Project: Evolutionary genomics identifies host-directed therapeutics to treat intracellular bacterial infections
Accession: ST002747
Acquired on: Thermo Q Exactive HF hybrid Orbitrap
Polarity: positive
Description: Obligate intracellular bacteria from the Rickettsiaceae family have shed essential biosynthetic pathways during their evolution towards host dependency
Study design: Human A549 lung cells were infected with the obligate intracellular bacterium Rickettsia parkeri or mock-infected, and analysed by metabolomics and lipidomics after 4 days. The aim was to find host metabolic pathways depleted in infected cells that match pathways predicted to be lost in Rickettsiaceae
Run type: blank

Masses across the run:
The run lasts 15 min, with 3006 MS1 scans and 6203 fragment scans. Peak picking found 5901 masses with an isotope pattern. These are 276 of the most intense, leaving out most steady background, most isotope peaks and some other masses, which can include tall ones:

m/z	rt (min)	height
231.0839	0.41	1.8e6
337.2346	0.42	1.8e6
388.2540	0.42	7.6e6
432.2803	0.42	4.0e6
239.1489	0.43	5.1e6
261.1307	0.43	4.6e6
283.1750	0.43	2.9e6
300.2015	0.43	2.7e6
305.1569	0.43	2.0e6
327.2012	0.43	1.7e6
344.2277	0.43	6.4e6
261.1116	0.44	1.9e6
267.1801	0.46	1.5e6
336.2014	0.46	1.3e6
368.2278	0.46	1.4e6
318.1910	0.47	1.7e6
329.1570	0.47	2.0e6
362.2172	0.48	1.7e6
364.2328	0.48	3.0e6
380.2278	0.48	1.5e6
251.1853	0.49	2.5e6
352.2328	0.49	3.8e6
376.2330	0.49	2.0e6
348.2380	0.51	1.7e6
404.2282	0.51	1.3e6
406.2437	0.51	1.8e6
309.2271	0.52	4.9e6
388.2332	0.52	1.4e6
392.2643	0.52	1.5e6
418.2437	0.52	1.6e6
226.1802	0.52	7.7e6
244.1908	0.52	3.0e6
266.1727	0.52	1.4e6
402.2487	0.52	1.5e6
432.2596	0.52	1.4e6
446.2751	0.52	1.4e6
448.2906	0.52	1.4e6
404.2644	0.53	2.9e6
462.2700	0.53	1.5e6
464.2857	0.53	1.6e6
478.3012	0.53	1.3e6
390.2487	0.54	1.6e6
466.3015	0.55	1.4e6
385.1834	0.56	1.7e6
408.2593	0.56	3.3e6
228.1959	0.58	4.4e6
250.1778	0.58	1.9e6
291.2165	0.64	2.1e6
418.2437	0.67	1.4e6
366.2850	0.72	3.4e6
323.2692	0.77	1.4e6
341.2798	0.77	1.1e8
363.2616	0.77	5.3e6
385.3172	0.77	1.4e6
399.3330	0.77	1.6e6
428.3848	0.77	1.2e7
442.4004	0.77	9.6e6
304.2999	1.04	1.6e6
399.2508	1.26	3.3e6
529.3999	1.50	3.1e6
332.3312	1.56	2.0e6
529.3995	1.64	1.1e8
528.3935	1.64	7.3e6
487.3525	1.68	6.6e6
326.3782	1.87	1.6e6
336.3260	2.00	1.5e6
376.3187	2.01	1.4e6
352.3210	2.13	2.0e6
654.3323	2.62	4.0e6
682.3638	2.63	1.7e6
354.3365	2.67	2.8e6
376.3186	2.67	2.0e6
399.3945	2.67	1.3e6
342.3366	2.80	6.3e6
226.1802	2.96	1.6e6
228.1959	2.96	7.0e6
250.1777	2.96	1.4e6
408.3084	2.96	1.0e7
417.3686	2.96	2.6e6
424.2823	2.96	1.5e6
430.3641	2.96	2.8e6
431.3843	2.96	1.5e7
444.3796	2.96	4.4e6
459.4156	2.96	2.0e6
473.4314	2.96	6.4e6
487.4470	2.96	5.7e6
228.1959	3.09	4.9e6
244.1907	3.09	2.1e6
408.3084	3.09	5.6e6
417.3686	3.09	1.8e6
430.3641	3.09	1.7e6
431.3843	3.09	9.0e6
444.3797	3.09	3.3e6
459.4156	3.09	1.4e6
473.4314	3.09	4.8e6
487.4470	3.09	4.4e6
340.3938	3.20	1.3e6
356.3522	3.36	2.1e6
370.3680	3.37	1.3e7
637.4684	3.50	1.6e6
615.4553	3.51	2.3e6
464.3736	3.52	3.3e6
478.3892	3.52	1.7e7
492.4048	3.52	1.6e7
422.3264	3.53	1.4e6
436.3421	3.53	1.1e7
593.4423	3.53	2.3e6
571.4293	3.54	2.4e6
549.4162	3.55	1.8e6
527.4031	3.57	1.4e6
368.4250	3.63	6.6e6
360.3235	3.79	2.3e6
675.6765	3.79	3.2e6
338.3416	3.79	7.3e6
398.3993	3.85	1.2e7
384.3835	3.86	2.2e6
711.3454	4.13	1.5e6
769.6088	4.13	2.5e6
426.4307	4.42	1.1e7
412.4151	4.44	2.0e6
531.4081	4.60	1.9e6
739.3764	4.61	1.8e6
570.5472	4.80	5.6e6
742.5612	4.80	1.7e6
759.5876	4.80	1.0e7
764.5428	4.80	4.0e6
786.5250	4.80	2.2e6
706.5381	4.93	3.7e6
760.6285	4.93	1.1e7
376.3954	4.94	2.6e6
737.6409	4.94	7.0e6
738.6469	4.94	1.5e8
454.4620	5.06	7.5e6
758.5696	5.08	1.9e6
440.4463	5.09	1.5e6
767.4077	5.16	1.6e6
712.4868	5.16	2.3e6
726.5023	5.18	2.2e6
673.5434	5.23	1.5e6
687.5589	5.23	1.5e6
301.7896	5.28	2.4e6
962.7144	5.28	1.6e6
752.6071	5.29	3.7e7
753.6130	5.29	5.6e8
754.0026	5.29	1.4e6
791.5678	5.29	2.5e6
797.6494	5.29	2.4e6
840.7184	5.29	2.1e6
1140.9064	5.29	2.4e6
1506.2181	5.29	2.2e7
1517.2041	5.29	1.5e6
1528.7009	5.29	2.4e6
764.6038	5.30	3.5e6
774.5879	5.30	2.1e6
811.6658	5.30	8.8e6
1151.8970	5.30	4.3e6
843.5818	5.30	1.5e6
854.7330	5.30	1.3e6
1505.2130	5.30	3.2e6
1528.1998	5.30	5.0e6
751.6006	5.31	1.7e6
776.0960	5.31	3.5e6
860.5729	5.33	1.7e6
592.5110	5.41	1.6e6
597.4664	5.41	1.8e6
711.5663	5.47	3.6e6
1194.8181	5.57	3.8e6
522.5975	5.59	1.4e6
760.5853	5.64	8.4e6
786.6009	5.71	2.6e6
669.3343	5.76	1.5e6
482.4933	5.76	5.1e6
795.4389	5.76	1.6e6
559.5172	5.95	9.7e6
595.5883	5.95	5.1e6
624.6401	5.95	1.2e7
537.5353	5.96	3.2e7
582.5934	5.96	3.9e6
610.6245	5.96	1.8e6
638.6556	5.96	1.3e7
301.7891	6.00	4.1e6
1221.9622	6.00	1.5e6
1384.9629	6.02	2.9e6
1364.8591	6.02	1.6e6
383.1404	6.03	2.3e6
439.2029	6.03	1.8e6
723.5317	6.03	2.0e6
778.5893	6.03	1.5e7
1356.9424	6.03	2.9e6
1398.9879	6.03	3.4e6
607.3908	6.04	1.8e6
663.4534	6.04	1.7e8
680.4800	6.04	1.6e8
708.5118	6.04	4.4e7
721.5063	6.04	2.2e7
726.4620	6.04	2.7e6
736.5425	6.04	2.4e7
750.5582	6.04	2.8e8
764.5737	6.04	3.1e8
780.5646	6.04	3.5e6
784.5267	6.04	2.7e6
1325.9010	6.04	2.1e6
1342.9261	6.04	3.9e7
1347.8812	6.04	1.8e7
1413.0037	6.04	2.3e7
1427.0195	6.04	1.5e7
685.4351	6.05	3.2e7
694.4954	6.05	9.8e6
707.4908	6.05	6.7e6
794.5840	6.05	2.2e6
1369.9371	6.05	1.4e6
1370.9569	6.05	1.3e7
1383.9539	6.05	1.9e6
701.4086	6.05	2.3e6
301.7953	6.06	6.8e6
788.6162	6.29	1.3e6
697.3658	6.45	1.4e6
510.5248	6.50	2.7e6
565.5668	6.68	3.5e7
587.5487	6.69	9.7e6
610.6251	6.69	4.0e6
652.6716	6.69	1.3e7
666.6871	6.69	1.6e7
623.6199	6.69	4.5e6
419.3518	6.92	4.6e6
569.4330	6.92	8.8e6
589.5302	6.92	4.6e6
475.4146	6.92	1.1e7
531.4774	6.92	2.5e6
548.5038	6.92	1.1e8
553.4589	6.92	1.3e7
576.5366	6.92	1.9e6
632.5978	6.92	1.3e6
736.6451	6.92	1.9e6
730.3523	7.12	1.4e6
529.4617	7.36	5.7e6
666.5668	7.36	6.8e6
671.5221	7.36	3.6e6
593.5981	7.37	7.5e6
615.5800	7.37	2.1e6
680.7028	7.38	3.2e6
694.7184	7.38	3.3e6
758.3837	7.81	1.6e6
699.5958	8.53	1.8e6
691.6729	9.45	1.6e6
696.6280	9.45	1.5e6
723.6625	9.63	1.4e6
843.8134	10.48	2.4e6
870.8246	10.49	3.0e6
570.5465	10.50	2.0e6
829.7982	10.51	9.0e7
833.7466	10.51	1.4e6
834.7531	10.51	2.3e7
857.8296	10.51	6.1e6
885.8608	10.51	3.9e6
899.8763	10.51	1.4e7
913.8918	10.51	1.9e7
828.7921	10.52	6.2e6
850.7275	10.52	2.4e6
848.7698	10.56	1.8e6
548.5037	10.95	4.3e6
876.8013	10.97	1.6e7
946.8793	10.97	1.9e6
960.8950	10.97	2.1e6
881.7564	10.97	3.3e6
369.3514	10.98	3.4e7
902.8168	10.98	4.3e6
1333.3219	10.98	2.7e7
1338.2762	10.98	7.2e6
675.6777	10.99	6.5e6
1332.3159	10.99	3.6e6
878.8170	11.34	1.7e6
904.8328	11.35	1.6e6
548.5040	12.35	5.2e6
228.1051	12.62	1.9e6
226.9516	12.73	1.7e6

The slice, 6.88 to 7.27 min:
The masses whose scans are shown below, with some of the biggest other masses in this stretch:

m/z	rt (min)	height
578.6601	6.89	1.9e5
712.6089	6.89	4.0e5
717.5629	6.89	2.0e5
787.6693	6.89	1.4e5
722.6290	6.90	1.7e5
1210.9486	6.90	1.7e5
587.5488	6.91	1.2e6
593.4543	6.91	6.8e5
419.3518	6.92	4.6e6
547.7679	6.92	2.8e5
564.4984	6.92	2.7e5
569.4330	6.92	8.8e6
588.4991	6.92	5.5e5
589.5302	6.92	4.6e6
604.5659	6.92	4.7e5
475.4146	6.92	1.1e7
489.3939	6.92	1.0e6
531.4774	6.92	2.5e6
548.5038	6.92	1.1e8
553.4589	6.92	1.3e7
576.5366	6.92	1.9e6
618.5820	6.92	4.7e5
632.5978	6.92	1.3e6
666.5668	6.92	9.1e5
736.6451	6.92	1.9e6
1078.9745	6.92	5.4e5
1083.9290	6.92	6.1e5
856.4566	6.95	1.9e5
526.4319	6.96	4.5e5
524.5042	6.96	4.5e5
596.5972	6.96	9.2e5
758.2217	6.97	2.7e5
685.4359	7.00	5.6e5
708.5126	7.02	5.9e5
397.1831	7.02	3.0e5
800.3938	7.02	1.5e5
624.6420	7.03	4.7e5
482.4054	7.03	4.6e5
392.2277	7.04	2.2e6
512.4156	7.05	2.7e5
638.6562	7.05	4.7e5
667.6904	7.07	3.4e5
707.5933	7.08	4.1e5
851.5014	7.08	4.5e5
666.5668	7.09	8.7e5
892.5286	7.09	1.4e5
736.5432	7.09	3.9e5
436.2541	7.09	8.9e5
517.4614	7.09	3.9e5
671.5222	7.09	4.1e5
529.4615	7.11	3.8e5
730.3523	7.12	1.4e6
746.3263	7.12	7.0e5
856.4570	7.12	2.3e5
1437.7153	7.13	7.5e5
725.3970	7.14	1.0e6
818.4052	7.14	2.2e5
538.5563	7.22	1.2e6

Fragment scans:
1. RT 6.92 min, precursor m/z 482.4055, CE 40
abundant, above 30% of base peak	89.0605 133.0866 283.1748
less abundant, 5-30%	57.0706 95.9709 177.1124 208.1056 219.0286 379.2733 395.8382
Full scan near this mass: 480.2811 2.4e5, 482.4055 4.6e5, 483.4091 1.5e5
C25H56NO7+; most likely C25H52O7 as [M+NH4]+. No structure assigned. This scan alone may not settle the call. (p = 0.91).
Assigned peaks:
- 57.0706 C4H9+
Structure candidates for C25H52O7 [M+NH4]+, most likely first:
- CCCCCCCCCCCCCOCCOCCOCCOCCOCCOCCO (23%)
- CCCCCCCCCCCC(C)OCCOCCOCCOCCOCCOCCO (in silico) (5%)
- something else (72%)

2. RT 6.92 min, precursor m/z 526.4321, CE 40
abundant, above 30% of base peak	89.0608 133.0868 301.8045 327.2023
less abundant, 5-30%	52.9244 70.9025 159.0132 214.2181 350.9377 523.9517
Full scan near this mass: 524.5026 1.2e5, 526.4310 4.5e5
C27H60NO8+; most likely C27H56O8 as [M+NH4]+. No structure assigned.

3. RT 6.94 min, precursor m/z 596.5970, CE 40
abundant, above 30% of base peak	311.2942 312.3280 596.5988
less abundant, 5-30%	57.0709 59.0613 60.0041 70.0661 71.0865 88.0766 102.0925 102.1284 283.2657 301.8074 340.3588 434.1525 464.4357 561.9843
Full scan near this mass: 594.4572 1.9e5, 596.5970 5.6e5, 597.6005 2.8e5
The ion is C38H78NO3+. (p = 1.00).
Assigned peaks:
- 596.5988 C38H78NO3+ precursor
- 340.3588 C22H46NO+
- 312.3280 C20H42NO+
- 283.2657 C18H35O2+
- 71.0865 C5H11+
- 57.0709 C4H9+

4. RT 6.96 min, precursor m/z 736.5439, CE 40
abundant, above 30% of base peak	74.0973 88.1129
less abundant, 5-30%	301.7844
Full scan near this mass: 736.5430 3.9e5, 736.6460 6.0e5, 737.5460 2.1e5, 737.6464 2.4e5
Small ions: 88.1129 C5H14N+, 74.0973 C4H12N+. The spectrum may be mixed.

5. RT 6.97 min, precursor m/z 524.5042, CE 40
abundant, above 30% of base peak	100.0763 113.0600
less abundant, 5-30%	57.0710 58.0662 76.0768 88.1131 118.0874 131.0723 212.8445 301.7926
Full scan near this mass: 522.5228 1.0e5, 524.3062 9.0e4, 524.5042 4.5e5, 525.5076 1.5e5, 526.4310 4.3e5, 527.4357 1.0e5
Ranked ion formulas (unconfirmed): C33H66NO3+ 0.88. Top candidate: [M+H]+ of C33H65NO3. If C33H66NO3+: assigned ions: 118.0874 C5H12NO2+, 113.0600 C6H9O2+, 100.0763 C5H10NO+, 88.1131 C5H14N+, 76.0768 C3H10NO+, 58.0662 C3H8N+, 57.0710 C4H9+.

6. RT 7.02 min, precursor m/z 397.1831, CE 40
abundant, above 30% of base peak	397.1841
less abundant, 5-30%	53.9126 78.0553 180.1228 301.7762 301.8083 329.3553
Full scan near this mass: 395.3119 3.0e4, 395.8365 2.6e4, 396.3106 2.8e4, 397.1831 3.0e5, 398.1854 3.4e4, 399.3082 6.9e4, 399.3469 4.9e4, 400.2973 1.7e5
The ion is C18H30NaO8+. This ion alone may not settle the call.

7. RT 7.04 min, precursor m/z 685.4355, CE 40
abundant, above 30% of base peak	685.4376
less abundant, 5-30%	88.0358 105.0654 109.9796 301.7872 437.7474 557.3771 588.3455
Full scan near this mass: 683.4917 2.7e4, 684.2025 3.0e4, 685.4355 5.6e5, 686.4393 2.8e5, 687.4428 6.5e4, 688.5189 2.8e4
The ion is C42H63NaO4P+. This ion alone may not settle the call.

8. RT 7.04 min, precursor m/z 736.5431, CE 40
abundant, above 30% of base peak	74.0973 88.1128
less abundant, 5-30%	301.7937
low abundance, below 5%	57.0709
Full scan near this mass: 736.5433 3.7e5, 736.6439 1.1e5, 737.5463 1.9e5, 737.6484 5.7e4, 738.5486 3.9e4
Small ions: 88.1128 C5H14N+, 74.0973 C4H12N+.

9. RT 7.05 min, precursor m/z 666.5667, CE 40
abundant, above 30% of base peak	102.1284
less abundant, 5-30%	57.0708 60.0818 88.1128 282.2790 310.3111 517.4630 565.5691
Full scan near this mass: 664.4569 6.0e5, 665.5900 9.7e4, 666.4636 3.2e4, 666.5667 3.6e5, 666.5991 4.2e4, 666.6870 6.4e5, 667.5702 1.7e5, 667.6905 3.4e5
Small ions: 102.1284 C6H16N+, 88.1128 C5H14N+. The spectrum may be mixed.

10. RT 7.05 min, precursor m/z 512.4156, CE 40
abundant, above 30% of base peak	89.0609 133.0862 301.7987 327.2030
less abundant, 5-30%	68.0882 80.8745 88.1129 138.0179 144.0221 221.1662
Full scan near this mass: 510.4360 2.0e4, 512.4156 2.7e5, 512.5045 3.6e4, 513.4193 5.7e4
Tentative composition C26H58NO8+. (p = 0.74).
Assigned peaks:
- 327.2030 C14H31O8+
- 133.0862 C6H13O3+
- 89.0609 C4H9O2+

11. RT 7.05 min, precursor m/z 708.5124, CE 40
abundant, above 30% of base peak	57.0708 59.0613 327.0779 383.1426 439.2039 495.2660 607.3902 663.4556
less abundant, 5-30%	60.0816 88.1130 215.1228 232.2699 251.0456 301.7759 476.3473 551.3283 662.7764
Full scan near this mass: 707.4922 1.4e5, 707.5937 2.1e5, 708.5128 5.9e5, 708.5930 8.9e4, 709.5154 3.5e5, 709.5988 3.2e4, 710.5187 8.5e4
Small ions: 88.1130 C5H14N+, 60.0816 C3H10N+.

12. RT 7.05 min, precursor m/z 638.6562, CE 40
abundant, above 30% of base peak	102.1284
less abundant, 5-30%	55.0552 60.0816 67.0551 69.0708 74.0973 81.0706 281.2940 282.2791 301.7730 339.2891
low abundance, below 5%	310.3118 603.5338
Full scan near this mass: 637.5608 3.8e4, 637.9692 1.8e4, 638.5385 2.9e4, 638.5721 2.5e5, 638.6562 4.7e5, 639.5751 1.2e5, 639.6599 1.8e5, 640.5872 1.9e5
Small ions: 102.1284 C6H16N+, 81.0706 C6H9+, 74.0973 C4H12N+, 69.0708 C5H9+, 67.0551 C5H7+, 60.0816 C3H10N+. Ranked ion formulas (unconfirmed): C40H84N3O2+ 0.17.

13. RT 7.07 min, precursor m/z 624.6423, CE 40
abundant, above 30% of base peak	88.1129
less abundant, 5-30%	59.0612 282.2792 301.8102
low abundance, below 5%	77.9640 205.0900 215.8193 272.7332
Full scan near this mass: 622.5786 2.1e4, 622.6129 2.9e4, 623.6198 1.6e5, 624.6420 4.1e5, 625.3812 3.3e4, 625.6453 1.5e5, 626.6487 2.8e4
Small ions: 88.1129 C5H14N+. Ranked ion formulas (unconfirmed): C44H82N+ 0.11.

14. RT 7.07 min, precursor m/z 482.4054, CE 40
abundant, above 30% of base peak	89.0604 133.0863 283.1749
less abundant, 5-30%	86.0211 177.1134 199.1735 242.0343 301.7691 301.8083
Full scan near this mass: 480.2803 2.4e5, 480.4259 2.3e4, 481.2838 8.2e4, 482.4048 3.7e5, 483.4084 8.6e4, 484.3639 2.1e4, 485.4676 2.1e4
The ion is C25H56NO7+. This scan alone may not settle the call.

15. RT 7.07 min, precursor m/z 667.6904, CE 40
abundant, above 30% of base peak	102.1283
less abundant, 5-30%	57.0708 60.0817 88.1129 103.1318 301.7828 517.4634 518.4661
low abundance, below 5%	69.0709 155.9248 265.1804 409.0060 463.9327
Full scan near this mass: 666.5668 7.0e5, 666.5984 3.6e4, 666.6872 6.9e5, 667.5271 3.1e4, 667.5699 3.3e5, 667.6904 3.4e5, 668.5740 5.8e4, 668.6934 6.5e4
Small ions: 102.1283 C6H16N+, 88.1129 C5H14N+. The spectrum may be mixed.

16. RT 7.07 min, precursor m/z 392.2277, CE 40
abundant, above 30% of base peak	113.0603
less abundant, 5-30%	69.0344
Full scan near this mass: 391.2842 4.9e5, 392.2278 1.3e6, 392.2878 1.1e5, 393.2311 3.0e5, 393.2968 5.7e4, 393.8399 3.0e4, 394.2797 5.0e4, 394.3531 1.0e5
Tentatively C=C(C)C(=O)OCCOCCOCCOCCOCCOC(=O)C(=C)C (C18H30O8, [M+NH4]+). (p = 0.68).
Assigned peaks:
- 113.0603 C6H9O2+
- 69.0344 C4H5O+
Structure candidates for C18H30O8 [M+NH4]+, most likely first:
- C=C(C)C(=O)OCCOCCOCCOCCOCCOC(=O)C(=C)C (68%)
- something else (32%)

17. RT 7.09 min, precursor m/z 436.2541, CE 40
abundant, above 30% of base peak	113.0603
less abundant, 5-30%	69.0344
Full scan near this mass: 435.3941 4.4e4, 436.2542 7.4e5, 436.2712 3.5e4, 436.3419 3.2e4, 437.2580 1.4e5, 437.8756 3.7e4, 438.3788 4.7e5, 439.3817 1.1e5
Tentatively C=C(C)C(=O)OCCOCCOCCOCCOCCOCCOC(=O)C(=C)C (C20H34O9, [M+NH4]+). (p = 0.68).
Assigned peaks:
- 113.0603 C6H9O2+
- 69.0344 C4H5O+
Structure candidates for C20H34O9 [M+NH4]+, most likely first:
- C=C(C)C(=O)OCCOCCOCCOCCOCCOCCOC(=O)C(=C)C (68%)
- something else (32%)

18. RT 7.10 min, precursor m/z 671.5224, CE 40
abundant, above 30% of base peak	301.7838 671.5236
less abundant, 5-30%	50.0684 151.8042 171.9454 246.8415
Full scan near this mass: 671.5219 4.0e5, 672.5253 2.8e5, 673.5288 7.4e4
Likely inorganic or metal-containing ion. (p = 0.65)

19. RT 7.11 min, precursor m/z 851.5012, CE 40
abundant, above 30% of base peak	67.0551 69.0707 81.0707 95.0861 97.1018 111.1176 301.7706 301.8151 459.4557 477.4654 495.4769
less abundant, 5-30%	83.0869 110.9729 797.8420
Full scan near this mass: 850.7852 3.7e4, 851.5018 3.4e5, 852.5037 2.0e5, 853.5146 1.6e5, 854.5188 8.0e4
Small ions: 111.1176 C8H15+, 97.1018 C7H13+, 95.0861 C7H11+, 81.0707 C6H9+, 69.0707 C5H9+, 67.0551 C5H7+.

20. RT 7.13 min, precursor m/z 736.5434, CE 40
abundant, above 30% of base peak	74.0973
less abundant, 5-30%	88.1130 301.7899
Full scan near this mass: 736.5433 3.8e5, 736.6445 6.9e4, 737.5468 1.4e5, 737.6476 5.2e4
Small ions: 88.1130 C5H14N+, 74.0973 C4H12N+.

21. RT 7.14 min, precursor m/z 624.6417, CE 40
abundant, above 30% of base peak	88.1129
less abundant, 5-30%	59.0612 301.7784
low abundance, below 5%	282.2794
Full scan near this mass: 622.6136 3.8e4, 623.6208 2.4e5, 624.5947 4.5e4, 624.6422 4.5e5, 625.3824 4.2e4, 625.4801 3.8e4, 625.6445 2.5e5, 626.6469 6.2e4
Small ions: 88.1129 C5H14N+, 59.0612 C2H7N2+. Ranked ion formulas (unconfirmed): C39H82N3O2+ 0.09.

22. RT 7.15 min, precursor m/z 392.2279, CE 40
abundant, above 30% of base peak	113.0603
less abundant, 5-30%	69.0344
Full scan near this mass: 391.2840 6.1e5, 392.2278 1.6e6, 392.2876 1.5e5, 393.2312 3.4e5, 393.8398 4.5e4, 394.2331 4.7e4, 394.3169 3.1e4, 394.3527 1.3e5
[M+NH4]+ of C18H30O8; a weak lead is C=C(C)C(=O)OCCOCCOCCOCCOCCOC(=O)C(=C)C or something close to it. (p = 0.52).
Assigned peaks:
- 113.0603 C6H9O2+
- 69.0344 C4H5O+
Structure candidates for C18H30O8 [M+NH4]+, most likely first:
- C=C(C)C(=O)OCCOCCOCCOCCOCCOC(=O)C(=C)C (37%)
- something else (63%)

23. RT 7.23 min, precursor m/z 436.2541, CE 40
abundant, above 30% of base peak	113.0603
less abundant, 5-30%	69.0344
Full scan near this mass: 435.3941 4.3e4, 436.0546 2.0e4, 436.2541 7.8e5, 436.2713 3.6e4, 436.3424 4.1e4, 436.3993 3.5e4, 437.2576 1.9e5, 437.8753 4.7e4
Tentatively C=C(C)C(=O)OCCOCCOCCOCCOCCOCCOC(=O)C(=C)C (C20H34O9, [M+NH4]+). (p = 0.68). Likely class: Carboxylic acids and derivatives.
Assigned peaks:
- 113.0603 C6H9O2+
- 69.0344 C4H5O+
Structure candidates for C20H34O9 [M+NH4]+, most likely first:
- C=C(C)C(=O)OCCOCCOCCOCCOCCOCCOC(=O)C(=C)C (68%)
- something else (32%)

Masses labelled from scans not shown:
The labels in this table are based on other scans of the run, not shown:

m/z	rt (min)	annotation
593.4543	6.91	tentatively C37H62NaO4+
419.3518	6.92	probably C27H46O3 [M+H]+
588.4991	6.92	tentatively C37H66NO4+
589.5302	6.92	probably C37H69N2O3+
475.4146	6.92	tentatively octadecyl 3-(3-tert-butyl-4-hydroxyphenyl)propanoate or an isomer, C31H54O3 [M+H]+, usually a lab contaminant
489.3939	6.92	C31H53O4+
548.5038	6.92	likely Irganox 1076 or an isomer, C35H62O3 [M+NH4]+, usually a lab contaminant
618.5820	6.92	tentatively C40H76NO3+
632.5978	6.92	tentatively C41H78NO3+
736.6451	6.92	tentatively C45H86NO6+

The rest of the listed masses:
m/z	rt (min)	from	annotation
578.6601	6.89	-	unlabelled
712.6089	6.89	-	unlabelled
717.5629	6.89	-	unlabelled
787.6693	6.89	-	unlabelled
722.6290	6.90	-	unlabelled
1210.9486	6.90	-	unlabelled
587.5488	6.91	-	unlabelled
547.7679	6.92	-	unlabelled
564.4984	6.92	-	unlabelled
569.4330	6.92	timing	probably [M+K]+ of the molecule that gives 548.5038 (likely Irganox 1076 or an isomer), usually a lab contaminant
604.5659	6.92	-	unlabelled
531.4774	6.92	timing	probably [M+H]+ of the molecule that gives 548.5038 (likely Irganox 1076 or an isomer), usually a lab contaminant
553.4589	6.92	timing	probably [M+Na]+ of the molecule that gives 548.5038 (likely Irganox 1076 or an isomer), usually a lab contaminant
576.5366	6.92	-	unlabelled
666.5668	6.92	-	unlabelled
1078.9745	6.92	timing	probably [2M+NH4]+ of the molecule that gives 548.5038 (likely Irganox 1076 or an isomer), usually a lab contaminant
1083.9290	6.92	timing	probably [2M+Na]+ of the molecule that gives 548.5038 (likely Irganox 1076 or an isomer), usually a lab contaminant
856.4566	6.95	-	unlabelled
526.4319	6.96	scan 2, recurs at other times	probably C27H56O8 [M+NH4]+ (perhaps background, or a peak's tail)
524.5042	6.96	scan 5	unlabelled
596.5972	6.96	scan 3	C38H78NO3+
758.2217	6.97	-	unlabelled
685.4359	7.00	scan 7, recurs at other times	probably C42H63NaO4P+ (perhaps background, or a peak's tail)
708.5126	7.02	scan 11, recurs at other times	unlabelled (perhaps background, or a peak's tail)
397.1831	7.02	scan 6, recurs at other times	probably C18H30NaO8+ (perhaps background, or a peak's tail)
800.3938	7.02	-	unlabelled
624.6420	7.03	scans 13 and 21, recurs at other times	unlabelled (perhaps background, or a peak's tail)
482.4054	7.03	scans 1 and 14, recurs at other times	probably C25H52O7 [M+NH4]+ (perhaps background, or a peak's tail)
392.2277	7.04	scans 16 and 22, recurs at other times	tentatively C=C(C)C(=O)OCCOCCOCCOCCOCCOC(=O)C(=C)C, C18H30O8 [M+NH4]+, usually a lab contaminant (perhaps background, or a peak's tail)
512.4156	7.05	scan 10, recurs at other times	tentatively C26H58NO8+ (perhaps background, or a peak's tail)
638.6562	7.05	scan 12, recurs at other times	unlabelled (perhaps background, or a peak's tail)
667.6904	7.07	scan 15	unlabelled
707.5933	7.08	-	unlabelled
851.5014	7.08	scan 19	unlabelled
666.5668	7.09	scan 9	unlabelled
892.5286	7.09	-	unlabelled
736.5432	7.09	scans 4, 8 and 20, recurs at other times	unlabelled (perhaps background, or a peak's tail)
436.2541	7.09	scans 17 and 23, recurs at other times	tentatively C=C(C)C(=O)OCCOCCOCCOCCOCCOCCOC(=O)C(=C)C, C20H34O9 [M+NH4]+, usually a lab contaminant (perhaps background, or a peak's tail)
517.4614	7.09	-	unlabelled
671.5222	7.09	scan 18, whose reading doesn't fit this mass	unlabelled
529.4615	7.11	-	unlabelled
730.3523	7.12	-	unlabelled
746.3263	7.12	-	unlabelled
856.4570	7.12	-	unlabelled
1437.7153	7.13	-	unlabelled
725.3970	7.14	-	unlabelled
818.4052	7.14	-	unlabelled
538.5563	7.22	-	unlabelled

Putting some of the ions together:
- At 6.92 min, 6 masses probably come from one molecule, likely Irganox 1076 or an isomer (C35H62O3), usually a lab contaminant: 548.5038 [M+NH4]+, 531.4774 [M+H]+, 553.4589 [M+Na]+, 569.4330 [M+K]+, 1083.9290 [2M+Na]+ and 1078.9745 [2M+NH4]+.